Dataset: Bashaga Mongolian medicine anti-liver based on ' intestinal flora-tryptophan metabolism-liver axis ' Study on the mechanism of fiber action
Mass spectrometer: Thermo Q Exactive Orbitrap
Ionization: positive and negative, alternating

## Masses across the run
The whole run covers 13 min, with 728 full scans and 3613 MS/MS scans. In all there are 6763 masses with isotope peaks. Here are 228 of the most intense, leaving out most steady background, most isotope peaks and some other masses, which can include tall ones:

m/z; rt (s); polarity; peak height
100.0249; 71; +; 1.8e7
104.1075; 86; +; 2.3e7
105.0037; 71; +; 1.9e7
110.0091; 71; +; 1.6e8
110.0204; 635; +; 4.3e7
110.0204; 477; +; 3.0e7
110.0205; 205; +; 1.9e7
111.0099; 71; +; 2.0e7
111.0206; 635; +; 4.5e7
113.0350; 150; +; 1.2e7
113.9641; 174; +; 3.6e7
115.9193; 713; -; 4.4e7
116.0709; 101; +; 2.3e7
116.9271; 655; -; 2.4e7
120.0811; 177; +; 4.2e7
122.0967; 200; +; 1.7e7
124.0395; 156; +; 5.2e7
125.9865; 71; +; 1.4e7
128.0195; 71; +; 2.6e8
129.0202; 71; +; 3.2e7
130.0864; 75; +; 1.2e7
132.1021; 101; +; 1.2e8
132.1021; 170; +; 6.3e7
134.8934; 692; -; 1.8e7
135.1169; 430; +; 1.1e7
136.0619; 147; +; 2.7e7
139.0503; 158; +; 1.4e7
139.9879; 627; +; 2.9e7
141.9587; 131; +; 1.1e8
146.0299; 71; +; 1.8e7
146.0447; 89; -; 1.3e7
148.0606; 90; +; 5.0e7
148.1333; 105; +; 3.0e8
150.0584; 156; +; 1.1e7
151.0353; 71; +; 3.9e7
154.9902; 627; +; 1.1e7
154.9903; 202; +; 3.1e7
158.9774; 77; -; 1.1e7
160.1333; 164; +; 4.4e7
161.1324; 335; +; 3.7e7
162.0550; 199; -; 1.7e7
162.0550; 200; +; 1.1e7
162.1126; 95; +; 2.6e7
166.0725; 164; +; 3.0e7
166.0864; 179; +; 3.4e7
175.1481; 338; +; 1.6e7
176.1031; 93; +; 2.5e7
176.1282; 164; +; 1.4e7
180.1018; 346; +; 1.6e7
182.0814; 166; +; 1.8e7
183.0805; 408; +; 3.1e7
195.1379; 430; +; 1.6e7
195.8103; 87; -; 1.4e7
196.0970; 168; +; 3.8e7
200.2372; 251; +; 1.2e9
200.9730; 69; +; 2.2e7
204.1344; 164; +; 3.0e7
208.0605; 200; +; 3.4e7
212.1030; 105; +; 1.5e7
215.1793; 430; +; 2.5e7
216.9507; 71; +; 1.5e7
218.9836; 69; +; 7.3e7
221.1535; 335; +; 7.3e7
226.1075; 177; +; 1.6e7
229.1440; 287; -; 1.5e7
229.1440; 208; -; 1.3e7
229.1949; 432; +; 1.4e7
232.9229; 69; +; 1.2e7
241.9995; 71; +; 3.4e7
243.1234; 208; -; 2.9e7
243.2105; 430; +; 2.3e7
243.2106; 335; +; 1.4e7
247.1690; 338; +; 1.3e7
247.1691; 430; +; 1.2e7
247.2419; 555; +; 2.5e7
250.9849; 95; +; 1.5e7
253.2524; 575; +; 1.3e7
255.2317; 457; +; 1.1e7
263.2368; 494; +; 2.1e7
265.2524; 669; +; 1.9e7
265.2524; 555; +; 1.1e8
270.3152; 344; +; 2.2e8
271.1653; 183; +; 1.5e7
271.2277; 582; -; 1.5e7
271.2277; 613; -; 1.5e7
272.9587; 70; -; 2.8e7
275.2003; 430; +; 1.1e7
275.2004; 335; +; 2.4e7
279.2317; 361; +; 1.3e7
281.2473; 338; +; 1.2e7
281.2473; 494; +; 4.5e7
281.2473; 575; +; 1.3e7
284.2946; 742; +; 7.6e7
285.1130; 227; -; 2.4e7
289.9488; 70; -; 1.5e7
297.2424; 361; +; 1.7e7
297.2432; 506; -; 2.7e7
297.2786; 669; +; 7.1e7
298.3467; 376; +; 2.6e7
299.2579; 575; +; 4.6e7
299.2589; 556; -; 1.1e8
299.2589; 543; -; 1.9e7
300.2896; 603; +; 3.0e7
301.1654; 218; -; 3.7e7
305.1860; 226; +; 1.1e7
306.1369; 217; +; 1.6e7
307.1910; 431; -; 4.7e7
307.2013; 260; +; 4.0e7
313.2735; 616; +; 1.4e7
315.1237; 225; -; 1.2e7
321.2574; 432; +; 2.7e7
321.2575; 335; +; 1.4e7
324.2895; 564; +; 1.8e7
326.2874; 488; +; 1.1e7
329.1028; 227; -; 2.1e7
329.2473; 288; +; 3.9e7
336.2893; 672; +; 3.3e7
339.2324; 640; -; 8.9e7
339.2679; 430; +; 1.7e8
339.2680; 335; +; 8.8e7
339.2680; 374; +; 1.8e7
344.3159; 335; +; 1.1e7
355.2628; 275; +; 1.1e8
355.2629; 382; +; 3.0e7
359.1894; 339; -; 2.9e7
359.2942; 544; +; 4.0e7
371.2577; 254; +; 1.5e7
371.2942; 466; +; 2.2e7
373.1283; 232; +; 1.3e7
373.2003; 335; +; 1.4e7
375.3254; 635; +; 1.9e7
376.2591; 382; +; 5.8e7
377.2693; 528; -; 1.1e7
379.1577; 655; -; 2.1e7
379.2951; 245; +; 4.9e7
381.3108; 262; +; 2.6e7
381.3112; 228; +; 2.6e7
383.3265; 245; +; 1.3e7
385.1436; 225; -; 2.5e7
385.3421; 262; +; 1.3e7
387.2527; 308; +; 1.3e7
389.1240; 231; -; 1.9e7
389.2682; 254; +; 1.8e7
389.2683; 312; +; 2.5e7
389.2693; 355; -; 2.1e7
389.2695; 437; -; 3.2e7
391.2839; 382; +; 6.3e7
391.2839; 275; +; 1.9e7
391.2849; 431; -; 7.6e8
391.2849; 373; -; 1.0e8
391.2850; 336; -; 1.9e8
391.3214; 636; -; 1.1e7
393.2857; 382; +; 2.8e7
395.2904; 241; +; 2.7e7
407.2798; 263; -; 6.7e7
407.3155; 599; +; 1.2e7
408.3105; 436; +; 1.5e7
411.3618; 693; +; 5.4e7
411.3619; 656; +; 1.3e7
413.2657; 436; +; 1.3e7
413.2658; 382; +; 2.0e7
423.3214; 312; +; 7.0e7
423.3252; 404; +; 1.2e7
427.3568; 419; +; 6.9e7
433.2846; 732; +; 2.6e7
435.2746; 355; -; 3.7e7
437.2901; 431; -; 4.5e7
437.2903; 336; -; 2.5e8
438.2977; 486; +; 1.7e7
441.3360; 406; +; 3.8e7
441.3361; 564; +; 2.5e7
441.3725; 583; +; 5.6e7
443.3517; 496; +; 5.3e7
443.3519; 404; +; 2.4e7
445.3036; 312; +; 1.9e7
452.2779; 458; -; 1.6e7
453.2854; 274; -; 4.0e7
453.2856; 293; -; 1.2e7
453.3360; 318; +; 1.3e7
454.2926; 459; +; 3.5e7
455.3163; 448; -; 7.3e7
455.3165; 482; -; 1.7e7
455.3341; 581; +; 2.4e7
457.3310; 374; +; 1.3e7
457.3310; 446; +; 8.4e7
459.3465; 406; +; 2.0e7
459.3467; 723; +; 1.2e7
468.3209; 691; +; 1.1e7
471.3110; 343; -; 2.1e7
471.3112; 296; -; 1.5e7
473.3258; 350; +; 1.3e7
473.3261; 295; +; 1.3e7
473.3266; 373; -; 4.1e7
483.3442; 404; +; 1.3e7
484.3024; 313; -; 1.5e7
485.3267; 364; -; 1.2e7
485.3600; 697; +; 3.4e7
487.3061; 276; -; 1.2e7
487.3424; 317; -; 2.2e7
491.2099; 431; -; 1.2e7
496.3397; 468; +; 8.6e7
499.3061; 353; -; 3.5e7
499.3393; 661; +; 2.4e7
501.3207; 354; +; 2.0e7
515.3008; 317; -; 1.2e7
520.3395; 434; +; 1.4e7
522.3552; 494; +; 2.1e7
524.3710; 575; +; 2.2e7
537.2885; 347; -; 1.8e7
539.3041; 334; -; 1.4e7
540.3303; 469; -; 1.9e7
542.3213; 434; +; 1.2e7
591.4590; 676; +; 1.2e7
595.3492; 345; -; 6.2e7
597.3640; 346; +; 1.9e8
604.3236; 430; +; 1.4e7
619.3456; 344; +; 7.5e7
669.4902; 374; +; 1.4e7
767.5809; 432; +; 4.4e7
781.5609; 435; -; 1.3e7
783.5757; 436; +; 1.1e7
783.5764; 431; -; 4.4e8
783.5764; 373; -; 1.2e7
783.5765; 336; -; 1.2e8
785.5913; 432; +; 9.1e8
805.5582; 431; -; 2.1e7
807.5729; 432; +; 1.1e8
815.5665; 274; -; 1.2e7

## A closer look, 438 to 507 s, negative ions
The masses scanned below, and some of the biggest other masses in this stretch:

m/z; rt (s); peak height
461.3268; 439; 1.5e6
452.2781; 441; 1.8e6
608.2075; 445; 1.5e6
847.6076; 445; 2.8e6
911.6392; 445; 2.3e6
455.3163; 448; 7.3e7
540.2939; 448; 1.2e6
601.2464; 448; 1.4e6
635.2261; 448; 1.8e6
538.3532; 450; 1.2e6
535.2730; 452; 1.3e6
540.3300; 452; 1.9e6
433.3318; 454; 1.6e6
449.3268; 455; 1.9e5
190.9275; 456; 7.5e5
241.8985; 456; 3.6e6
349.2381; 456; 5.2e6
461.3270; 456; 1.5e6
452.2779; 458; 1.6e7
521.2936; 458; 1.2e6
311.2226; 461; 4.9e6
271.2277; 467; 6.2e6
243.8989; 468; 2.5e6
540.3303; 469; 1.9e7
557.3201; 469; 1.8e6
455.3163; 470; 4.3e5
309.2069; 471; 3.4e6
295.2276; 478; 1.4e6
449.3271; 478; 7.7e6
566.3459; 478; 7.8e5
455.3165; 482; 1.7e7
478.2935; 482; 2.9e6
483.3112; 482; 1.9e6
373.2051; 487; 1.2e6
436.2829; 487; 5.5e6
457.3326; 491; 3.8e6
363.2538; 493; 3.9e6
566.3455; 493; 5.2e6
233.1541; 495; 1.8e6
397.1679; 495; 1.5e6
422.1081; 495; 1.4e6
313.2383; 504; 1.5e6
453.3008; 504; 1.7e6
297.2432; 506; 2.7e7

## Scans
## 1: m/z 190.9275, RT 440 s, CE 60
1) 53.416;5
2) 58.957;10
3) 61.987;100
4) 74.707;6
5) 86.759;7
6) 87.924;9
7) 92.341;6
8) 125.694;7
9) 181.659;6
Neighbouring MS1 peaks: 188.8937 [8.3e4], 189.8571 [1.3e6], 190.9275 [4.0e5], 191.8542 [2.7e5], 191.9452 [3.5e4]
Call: Reads as inorganic or metal-containing ion. (p = 0.80)

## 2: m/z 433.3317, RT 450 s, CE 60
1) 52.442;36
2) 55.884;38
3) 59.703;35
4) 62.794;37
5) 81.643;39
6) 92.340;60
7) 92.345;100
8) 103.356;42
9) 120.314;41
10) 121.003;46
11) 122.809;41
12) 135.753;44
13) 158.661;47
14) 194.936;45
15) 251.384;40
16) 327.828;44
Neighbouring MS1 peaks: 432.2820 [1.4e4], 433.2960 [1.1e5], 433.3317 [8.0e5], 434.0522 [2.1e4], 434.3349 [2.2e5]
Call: Ion formula probably C27H45O4-. A better scan would help confirm this. Much of the strong signal is not assigned to this ion.

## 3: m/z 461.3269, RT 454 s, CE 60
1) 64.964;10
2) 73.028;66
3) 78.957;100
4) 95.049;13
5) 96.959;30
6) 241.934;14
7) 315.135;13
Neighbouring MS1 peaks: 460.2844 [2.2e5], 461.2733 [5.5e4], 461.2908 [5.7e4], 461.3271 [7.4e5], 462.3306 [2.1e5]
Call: Ion formula probably C28H45O5-. This ion alone may not settle the call. Much of the strong signal is not assigned to this ion.

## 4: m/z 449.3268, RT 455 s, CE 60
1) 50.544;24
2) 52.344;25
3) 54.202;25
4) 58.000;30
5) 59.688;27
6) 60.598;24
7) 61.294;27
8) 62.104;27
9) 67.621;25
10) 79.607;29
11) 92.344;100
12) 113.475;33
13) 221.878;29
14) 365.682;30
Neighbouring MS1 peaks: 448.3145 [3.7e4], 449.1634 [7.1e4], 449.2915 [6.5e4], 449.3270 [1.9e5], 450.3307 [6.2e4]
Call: Ion formula probably C27H45O5-. A better scan would help confirm this. Much of the strong signal is not assigned to this ion. The spectrum may be mixed.

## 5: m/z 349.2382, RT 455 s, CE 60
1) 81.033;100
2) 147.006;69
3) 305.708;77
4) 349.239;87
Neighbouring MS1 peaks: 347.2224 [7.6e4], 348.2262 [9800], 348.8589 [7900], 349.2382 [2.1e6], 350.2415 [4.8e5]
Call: The ion is C21H33O4-.

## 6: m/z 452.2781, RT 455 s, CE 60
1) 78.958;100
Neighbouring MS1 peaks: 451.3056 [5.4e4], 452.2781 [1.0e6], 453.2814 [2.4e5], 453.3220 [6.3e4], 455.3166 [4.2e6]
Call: Ion formula probably C21H43NO7P-.

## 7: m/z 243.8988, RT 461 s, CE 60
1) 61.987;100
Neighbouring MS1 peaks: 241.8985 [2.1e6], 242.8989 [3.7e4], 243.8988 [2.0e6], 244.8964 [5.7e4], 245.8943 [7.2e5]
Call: Reads as inorganic or metal-containing ion. A better scan would help confirm this. (p = 0.78)

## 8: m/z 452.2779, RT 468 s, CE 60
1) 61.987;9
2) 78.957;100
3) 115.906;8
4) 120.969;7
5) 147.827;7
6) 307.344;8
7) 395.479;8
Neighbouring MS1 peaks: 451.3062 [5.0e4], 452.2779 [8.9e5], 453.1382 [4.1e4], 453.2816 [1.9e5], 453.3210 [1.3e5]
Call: Ion formula probably C21H43NO7P-. Much of the strong signal is not assigned to this ion.

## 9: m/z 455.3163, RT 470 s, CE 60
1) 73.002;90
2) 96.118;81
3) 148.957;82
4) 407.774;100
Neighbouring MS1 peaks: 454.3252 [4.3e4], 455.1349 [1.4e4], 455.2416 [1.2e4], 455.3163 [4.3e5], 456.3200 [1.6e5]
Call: Ion formula probably C29H43O4-. A better scan would help confirm this. Much of the strong signal is not assigned to this ion.

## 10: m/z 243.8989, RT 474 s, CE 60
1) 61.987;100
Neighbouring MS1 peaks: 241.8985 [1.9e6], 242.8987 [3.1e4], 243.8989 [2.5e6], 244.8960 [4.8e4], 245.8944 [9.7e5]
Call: Reads as inorganic or metal-containing ion. A better scan would help confirm this. (p = 0.78)

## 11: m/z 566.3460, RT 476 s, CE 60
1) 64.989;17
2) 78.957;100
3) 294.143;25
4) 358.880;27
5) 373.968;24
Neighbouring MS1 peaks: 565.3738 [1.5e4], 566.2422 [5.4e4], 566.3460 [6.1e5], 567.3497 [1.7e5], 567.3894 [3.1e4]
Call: Ion formula probably C27H53NO9P-. Much of the strong signal is not assigned to this ion.

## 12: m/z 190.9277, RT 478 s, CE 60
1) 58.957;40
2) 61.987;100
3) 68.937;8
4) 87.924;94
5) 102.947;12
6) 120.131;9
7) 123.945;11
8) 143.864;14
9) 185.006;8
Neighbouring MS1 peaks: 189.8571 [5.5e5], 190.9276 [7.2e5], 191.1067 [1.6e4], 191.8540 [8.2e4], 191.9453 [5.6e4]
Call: Reads as inorganic or metal-containing ion. (p = 0.80)

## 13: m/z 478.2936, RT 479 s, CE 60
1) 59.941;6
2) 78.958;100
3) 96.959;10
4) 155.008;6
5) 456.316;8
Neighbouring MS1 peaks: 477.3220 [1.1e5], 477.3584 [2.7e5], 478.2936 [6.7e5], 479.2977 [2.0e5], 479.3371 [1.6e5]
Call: Ion formula probably C23H45NO7P-. Much of the strong signal is not assigned to this ion.

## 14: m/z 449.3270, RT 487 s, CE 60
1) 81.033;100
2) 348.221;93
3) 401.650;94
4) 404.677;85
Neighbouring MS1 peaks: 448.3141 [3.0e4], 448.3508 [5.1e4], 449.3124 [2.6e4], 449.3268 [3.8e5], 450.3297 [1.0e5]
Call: Ion formula probably C27H45O5-. A better scan would help confirm this. Much of the strong signal is not assigned to this ion.

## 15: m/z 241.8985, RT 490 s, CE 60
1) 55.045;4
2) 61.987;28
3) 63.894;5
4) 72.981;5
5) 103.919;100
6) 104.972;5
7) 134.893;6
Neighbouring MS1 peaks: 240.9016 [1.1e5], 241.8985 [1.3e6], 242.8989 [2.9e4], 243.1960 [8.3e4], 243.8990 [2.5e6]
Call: Reads as inorganic or metal-containing ion. A better scan would help confirm this. (p = 0.76)

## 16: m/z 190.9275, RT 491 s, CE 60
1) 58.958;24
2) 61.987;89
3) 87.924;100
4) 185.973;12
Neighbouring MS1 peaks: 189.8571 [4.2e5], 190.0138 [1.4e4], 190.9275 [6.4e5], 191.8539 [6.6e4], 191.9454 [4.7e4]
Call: Reads as inorganic or metal-containing ion. (p = 0.80)

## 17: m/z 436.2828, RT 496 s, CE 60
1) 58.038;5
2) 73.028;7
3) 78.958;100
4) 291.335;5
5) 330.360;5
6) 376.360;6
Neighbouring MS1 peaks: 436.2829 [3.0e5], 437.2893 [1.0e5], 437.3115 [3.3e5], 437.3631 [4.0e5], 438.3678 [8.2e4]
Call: Ion formula probably C21H43NO6P-. A better scan would help confirm this.

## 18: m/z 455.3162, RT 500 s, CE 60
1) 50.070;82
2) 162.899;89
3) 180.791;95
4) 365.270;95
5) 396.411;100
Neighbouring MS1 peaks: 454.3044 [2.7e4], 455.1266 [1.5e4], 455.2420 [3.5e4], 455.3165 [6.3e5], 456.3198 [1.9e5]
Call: Ion formula probably C29H43O4-. A better scan would help confirm this. Much of the strong signal is not assigned to this ion.

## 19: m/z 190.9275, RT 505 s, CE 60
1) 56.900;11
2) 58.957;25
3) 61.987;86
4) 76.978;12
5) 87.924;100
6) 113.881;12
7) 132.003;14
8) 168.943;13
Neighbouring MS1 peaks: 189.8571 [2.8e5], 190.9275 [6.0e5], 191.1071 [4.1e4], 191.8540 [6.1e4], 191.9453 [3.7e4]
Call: Reads as inorganic or metal-containing ion. (p = 0.80)

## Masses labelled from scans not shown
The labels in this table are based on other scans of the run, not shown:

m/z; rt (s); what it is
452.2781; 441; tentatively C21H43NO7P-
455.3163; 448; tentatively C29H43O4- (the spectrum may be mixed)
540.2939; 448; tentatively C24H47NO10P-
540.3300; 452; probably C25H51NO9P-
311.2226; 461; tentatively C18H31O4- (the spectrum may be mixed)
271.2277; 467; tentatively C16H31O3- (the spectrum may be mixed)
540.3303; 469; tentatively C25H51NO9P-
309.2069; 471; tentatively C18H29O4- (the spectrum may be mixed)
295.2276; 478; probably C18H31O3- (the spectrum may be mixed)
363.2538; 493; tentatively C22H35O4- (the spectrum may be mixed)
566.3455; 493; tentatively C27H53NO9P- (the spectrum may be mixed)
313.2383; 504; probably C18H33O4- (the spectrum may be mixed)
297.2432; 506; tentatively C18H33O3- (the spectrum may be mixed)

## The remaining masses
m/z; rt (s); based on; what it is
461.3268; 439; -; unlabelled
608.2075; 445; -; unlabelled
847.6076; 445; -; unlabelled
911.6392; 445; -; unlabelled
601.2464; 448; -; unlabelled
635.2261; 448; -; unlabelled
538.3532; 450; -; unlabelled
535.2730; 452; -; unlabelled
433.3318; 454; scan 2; tentatively C27H45O4- (the spectrum may be mixed)
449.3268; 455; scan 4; tentatively C27H45O5- (the spectrum may be mixed)
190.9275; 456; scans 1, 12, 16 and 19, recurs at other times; probably an inorganic or metal-containing ion (perhaps background, or a peak's tail)
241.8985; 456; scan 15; probably an inorganic or metal-containing ion
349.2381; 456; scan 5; probably C21H33O4-
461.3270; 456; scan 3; tentatively C28H45O5- (the spectrum may be mixed)
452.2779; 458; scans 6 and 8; tentatively C21H43NO7P-
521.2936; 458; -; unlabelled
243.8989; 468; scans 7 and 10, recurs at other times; probably an inorganic or metal-containing ion (perhaps background, or a peak's tail)
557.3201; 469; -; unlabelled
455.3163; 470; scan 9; tentatively C29H43O4- (the spectrum may be mixed)
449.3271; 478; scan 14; tentatively C27H45O5- (the spectrum may be mixed)
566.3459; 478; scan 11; tentatively C27H53NO9P- (the spectrum may be mixed)
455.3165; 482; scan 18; tentatively C29H43O4- (the spectrum may be mixed)
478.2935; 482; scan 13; tentatively C23H45NO7P- (the spectrum may be mixed)
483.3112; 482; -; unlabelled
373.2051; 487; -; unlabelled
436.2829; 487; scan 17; tentatively C21H43NO6P-
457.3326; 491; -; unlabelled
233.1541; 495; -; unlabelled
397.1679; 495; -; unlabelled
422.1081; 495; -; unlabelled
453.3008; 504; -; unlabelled